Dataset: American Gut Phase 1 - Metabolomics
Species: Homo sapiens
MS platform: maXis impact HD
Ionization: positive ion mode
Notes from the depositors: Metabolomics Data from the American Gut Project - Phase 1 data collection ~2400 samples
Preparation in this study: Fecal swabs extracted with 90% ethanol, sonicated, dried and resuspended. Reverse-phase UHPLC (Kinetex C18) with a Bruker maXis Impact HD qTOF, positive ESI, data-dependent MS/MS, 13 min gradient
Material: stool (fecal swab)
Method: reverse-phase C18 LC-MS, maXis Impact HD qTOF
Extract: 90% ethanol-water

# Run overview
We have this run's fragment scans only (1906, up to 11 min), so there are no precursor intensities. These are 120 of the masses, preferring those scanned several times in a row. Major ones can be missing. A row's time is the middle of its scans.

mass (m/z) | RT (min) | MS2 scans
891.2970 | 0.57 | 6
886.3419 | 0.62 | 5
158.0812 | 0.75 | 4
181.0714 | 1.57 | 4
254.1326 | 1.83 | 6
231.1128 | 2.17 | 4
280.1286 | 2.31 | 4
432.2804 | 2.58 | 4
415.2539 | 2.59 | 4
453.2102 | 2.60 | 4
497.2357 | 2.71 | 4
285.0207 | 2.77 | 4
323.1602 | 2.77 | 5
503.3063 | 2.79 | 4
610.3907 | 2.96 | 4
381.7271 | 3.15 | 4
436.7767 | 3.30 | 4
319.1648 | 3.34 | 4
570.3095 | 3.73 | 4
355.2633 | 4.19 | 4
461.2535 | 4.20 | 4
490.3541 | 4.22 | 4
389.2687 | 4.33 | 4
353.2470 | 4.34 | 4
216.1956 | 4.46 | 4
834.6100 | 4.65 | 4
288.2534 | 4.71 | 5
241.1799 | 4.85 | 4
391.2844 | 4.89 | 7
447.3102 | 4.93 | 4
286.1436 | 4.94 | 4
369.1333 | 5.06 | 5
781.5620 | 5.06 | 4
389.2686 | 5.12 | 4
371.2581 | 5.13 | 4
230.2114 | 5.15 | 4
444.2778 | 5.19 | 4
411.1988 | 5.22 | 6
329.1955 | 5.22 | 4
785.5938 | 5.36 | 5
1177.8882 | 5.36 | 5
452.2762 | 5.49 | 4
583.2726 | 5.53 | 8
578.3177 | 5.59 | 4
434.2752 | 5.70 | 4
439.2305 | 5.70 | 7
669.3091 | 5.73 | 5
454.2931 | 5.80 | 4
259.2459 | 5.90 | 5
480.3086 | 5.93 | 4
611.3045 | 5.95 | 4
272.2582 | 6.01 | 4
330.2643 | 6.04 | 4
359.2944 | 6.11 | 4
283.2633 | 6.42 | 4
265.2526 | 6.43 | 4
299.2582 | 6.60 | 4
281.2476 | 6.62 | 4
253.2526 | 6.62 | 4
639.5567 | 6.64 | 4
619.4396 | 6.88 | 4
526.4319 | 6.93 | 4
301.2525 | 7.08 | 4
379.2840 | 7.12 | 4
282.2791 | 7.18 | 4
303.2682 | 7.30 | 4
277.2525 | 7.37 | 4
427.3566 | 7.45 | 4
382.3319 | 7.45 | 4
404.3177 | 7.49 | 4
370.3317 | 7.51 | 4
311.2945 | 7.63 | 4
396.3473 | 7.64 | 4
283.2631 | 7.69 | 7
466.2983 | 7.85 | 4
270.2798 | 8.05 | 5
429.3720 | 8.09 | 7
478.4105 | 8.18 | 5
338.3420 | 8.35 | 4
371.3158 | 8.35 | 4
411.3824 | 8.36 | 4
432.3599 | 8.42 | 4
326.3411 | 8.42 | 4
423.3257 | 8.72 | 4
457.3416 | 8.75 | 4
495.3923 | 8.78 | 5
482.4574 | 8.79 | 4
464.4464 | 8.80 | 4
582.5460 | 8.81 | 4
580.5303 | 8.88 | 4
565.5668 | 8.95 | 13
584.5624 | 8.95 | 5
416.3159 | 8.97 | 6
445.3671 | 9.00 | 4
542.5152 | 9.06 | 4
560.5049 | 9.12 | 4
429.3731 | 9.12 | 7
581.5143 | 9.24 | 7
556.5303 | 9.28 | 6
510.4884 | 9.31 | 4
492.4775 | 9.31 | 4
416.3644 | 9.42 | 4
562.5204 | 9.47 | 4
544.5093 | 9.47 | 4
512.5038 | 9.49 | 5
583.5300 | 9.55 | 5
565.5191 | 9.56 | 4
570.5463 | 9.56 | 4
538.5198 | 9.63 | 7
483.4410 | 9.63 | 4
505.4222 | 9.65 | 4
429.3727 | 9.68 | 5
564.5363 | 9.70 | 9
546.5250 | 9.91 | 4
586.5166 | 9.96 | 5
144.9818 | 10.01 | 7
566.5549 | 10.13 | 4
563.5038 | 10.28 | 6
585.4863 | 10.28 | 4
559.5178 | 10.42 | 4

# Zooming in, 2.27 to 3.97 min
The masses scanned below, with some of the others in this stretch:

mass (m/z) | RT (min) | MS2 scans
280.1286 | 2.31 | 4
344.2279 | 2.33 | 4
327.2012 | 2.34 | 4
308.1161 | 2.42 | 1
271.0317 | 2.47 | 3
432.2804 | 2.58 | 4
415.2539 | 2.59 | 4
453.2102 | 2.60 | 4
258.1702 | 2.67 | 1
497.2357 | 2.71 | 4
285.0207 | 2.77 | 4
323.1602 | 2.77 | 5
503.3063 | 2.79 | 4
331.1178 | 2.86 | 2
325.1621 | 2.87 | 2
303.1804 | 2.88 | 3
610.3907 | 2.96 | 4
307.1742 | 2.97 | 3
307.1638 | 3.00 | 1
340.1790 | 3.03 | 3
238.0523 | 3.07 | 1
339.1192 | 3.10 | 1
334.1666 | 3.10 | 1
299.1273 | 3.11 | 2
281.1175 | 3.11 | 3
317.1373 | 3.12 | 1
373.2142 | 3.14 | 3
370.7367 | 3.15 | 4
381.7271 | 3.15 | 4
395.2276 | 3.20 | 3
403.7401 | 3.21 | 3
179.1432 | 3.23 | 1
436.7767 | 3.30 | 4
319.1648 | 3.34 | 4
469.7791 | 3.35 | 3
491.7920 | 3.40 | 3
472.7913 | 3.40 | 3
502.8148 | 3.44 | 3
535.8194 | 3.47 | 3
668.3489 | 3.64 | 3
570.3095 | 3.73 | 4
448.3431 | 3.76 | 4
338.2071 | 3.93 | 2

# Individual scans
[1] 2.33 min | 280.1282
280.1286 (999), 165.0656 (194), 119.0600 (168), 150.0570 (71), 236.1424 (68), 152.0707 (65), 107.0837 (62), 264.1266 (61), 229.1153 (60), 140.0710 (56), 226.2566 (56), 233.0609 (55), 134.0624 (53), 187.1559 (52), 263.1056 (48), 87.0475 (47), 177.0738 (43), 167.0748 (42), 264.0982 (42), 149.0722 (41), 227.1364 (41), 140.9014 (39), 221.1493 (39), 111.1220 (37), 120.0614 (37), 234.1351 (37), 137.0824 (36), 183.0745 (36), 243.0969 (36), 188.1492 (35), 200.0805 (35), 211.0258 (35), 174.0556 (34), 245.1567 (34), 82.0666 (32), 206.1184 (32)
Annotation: Tentative composition C13H18N3O4+. This scan alone may not settle the call.

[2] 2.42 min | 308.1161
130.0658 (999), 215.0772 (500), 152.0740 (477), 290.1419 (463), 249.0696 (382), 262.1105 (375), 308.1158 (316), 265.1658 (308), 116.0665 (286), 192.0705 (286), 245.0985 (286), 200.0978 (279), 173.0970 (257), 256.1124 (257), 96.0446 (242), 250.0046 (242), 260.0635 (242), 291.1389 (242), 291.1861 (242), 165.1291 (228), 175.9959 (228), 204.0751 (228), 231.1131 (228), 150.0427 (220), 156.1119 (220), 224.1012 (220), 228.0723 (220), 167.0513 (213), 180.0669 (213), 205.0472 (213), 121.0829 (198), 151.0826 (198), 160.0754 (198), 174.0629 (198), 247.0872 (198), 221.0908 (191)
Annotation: Neutral losses: CH2O2 to 262.1105. By mass alone: 96.0446 C5H6NO+.

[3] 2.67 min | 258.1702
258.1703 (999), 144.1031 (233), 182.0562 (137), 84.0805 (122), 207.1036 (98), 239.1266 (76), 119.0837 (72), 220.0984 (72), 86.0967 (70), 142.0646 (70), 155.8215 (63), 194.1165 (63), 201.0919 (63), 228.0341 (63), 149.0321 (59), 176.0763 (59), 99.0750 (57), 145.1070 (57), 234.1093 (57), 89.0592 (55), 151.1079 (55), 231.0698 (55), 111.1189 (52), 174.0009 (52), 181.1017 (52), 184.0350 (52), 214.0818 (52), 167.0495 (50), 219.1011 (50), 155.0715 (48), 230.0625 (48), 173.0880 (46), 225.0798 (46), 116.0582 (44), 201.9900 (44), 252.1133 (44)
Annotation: By mass alone: 89.0592 C4H9O2+, 86.0967 C5H12N+, 84.0805 C5H10N+.

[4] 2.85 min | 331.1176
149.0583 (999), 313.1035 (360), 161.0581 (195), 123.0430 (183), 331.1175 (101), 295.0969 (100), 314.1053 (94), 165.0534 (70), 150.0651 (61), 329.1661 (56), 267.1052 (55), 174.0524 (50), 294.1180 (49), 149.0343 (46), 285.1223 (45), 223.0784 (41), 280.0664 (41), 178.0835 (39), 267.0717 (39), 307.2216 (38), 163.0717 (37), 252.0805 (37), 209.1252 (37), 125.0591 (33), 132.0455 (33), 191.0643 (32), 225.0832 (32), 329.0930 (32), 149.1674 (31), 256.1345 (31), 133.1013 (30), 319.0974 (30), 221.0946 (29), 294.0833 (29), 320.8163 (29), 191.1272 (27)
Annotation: Composition C18H19O6+; not identified further. This scan alone may not settle the call.

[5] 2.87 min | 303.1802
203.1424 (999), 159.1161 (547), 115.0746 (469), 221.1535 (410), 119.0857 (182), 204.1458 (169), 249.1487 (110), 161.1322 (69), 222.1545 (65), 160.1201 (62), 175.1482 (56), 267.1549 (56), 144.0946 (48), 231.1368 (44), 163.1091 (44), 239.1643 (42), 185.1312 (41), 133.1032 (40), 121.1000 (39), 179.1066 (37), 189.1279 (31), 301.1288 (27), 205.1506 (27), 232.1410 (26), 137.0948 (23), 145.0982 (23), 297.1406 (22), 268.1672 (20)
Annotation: Ion C15H27O6+, likely [M+H]+ of C15H26O6; structure open.
Peak formulas, by exact mass:
  249.1487 C15H21O3+ (loss of 3 H2O)
  239.1643 C14H23O3+ (loss of CH2O2 + H2O)
  231.1368 C15H19O2+
  221.1535 C14H21O2+
  203.1424 C14H19O+
  175.1482 C13H19+
  161.1322 C12H17+
  159.1161 C12H15+
  119.0857 C9H11+
  115.0746 C6H11O2+ (loss of C9H16O4)

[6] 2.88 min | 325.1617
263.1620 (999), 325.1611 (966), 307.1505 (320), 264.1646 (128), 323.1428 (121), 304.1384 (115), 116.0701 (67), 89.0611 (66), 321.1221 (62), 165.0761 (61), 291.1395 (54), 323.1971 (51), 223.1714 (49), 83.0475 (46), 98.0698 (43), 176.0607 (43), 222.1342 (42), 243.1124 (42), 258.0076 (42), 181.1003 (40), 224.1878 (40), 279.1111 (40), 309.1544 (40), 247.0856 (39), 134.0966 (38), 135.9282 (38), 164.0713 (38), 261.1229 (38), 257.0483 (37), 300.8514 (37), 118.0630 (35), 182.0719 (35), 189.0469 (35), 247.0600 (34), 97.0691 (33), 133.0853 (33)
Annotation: Elutes with scan 5, and together they fit one molecule, C15H26O6, as [M+H]+ there and [M+Na]+ here. That would make the ion C15H26NaO6+.
Peak formulas, by exact mass:
  325.1611 C15H26NaO6+ (precursor)
  307.1505 C15H24NaO5+ (loss of H2O)
  263.1620 C14H24NaO3+ (loss of CH2O3)
  181.1003 C14H13+
  165.0761 C6H13O5+ (loss of C9H13NaO)
  83.0475 C3H8NaO+

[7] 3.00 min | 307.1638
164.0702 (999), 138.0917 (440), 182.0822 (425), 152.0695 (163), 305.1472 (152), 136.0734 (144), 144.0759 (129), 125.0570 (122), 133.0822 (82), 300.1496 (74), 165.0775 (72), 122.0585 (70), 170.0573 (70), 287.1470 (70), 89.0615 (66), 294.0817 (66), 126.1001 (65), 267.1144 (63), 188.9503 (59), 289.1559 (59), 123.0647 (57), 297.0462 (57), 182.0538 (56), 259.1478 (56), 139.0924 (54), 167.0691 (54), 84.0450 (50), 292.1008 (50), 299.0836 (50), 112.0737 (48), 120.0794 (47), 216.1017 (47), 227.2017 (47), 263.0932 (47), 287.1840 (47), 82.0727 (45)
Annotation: Tentative composition C16H23N2O4+. This scan alone may not settle the call.
Peak formulas, by exact mass:
  216.1017 C13H14NO2+ (loss of C3H9NO2)
  167.0691 C9H11O3+ (loss of C7H12N2O)
  164.0702 C9H10NO2+ (loss of C7H13NO2)
  152.0695 C8H10NO2+ (loss of C8H13NO2)
  138.0917 C8H12NO+ (loss of C8H11NO3)
  123.0647 C4H11O4+ (loss of C12H12N2)
  84.0450 C4H6NO+

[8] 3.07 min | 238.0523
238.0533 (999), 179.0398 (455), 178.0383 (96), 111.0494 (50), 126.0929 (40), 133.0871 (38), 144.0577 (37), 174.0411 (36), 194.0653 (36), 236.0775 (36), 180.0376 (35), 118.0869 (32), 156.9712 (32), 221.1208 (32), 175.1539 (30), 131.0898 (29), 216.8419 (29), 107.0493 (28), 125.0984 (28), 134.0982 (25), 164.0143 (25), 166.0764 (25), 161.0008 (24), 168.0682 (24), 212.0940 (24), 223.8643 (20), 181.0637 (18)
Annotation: Ion C11H12NO3S+, likely [M+H]+ of C11H11NO3S; structure open. This scan alone may not settle the call.
Peak formulas, by exact mass:
  238.0533 C11H12NO3S+ (precursor)
  179.0398 C9H9NOS+•
  107.0493 C7H7O+ (loss of C4H5NO2S)

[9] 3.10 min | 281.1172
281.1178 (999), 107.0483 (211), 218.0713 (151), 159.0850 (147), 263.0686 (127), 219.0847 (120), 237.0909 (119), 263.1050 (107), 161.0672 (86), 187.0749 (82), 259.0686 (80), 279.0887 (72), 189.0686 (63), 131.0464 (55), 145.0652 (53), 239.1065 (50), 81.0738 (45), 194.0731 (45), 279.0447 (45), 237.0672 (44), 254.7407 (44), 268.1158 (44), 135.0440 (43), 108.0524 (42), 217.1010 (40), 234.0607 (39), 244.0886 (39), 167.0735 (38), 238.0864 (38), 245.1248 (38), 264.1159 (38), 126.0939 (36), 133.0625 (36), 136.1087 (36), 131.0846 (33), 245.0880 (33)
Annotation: Composition C18H17O3+; not identified further.

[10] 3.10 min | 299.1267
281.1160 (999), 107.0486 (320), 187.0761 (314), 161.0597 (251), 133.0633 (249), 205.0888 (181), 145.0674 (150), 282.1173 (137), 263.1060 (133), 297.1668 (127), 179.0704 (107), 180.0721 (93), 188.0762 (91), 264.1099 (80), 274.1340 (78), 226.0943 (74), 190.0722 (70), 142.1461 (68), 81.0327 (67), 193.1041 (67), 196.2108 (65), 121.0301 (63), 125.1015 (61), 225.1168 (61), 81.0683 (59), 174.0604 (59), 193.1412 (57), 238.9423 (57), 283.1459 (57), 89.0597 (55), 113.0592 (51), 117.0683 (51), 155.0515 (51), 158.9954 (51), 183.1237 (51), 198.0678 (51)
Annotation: Tentative composition C18H19O4+.
Peak formulas, by exact mass:
  281.1160 C18H17O3+ (loss of H2O)
  263.1060 C18H15O2+ (loss of 2 H2O)
  179.0704 C10H11O3+ (loss of C8H8O)
  161.0597 C10H9O2+ (loss of C8H10O2)
  113.0592 C6H9O2+ (loss of C12H10O2)
  107.0486 C7H7O+ (loss of C11H12O3)
  81.0327 C5H5O+

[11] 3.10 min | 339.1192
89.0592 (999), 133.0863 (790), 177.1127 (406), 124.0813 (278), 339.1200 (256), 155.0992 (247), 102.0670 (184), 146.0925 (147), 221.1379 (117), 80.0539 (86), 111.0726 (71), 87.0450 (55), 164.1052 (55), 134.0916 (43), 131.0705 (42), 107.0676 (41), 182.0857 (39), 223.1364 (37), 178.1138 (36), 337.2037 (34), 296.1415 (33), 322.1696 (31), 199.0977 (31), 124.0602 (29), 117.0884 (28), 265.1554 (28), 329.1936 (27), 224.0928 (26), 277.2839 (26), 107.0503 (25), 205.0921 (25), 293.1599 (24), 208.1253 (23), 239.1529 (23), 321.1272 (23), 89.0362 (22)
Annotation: By mass alone: 146.0925 C5H12N3O2+, 133.0863 C6H13O3+, 89.0592 C4H9O2+.

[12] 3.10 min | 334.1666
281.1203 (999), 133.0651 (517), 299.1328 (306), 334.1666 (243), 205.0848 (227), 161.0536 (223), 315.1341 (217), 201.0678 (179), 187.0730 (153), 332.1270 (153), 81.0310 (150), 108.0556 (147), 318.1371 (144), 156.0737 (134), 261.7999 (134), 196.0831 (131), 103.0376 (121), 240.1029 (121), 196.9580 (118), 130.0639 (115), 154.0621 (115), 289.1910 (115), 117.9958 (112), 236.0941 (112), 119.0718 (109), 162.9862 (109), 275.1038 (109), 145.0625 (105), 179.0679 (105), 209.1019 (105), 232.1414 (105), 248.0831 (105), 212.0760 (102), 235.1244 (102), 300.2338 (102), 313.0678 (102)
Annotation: By mass alone: 108.0556 C5H6N3+.

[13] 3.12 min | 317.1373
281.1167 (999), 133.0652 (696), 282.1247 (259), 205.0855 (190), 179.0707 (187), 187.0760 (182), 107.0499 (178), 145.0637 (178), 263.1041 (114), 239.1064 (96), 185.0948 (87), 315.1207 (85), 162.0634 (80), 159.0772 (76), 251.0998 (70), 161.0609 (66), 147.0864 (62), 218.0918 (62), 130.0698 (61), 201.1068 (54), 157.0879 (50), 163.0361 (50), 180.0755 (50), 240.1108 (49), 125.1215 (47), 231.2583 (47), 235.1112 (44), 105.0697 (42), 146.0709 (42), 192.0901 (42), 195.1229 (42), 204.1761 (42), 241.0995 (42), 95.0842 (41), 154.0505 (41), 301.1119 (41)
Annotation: Tentative composition C18H21O5+. Another ion of the same compound would help confirm this.
Peak formulas, by exact mass:
  282.1247 C18H18O3+•
  281.1167 C18H17O3+ (loss of 2 H2O)
  239.1064 C16H15O2+ (loss of C2H6O3)
  235.1112 C17H15O+
  205.0855 C12H13O3+ (loss of C6H8O2)
  187.0760 C12H11O2+ (loss of C6H10O3)
  185.0948 C13H13O+ (loss of C5H8O4)
  179.0707 C10H11O3+ (loss of C8H10O2)
  145.0637 C10H9O+ (loss of C8H12O4)
  133.0652 C9H9O+ (loss of C9H12O4)
  107.0499 C7H7O+
  105.0697 C8H9+

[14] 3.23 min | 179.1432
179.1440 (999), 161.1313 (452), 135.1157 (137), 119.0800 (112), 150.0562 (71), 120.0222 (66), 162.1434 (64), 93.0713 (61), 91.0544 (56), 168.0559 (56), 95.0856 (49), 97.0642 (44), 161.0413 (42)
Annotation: Tentative composition C12H19O+.
Chance of each structure:
  Bicyclo[4.3.0]nonan-2-one, 8-isopropylidene-, CC(C)=C1CC2CCCC(=O)C2C1 as [M+H]+ 0.13
  2-cyclohexylidenecyclohexan-1-one, O=C1CCCCC1=C1CCCCC1 as [M+H]+ 0.12
  6-[(E)-hept-4-enyl]oxan-2-one, CCC=CCCCC1CCCC(=O)O1 as [M+H-H2O]+ 0.04
  something else 0.71
Peak formulas, by exact mass:
  179.1440 C12H19O+ (precursor)
  161.1313 C12H17+ (loss of H2O)
  135.1157 C10H15+ (loss of C2H4O)
  97.0642 C6H9O+ (loss of C6H10)
  95.0856 C7H11+ (loss of C5H8O)
  91.0544 C7H7+ (loss of C5H12O)

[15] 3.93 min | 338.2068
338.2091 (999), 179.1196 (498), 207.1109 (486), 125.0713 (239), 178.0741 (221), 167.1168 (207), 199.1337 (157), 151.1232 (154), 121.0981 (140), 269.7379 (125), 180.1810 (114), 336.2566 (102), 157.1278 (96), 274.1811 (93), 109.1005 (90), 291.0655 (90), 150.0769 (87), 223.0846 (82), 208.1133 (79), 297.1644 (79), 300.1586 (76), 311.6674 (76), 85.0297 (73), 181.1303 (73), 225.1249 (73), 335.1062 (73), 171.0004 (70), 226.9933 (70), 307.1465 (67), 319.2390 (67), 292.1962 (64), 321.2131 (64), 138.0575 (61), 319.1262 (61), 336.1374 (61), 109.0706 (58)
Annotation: By mass alone: 151.1232 C9H15N2+, 150.0769 C6H8N5+, 125.0713 C6H9N2O+, 109.1005 C8H13+.

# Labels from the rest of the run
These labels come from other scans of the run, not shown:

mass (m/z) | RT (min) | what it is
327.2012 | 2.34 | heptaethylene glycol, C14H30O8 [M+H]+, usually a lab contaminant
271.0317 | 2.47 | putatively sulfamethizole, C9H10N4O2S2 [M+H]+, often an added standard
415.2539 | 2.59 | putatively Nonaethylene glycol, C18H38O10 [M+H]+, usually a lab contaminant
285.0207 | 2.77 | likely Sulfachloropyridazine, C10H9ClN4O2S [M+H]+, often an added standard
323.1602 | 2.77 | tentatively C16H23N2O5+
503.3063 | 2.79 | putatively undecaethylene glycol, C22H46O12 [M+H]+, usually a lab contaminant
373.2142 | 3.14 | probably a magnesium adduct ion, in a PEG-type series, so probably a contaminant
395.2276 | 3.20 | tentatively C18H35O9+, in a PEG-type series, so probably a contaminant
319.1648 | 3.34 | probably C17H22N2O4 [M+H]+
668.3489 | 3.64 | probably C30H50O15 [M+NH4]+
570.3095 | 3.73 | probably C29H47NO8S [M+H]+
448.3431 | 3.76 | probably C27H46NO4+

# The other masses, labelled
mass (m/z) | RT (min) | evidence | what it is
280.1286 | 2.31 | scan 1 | tentatively C13H18N3O4+
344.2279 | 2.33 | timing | probably [M+NH4]+ of the molecule that gives 327.2012 (heptaethylene glycol), usually a lab contaminant
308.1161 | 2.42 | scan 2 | unlabelled
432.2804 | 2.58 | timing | probably [M+NH4]+ of the molecule that gives 415.2539 (putatively Nonaethylene glycol), usually a lab contaminant
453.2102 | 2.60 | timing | probably [M+K]+ of the molecule that gives 415.2539 (putatively Nonaethylene glycol), usually a lab contaminant
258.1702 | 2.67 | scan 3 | unlabelled
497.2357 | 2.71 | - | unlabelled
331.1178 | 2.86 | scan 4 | probably C18H19O6+
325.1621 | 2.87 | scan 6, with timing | probably [M+Na]+ of the molecule that gives 303.1804 (C15H26O6)
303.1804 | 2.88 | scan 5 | probably C15H26O6 [M+H]+
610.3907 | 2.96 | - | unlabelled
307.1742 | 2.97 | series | probably a PEG-type polymer or detergent, one of a series 44.026 Da apart in neutral mass
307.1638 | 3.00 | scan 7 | tentatively C16H23N2O4+
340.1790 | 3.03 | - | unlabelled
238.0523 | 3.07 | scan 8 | probably C11H11NO3S [M+H]+
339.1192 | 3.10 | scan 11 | unlabelled
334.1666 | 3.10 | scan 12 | unlabelled
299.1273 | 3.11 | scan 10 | tentatively C18H19O4+
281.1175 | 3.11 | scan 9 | probably C18H17O3+
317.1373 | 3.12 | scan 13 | tentatively C18H21O5+
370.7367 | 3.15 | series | probably a PEG-type polymer or detergent, one of a series 44.026 Da apart in neutral mass
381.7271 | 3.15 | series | probably a PEG-type polymer or detergent, one of a series 44.026 Da apart in neutral mass
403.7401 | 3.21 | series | probably a PEG-type polymer or detergent, one of a series 44.026 Da apart in neutral mass
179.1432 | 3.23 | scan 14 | tentatively C12H19O+
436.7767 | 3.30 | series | probably a PEG-type polymer or detergent, one of a series 44.026 Da apart in neutral mass
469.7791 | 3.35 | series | probably a PEG-type polymer or detergent, one of a series 44.026 Da apart in neutral mass
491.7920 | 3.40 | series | probably a PEG-type polymer or detergent, one of a series 44.026 Da apart in neutral mass
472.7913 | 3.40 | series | probably a PEG-type polymer or detergent, one of a series 44.026 Da apart in neutral mass
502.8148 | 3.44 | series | probably a PEG-type polymer or detergent, one of a series 44.026 Da apart in neutral mass
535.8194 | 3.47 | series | probably a PEG-type polymer or detergent, one of a series 44.026 Da apart in neutral mass
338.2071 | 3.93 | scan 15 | unlabelled

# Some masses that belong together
- At 2.34 min, 2 masses probably come from one molecule, heptaethylene glycol (C14H30O8), usually a lab contaminant: 327.2012 [M+H]+ and 344.2279 [M+NH4]+.
- At 2.59 min, 3 masses probably come from one molecule, putatively Nonaethylene glycol (C18H38O10), usually a lab contaminant: 415.2539 [M+H]+, 432.2804 [M+NH4]+ and 453.2102 [M+K]+.
- At 2.88 min, 2 masses probably come from one molecule, C15H26O6: 303.1804 [M+H]+ and 325.1621 [M+Na]+.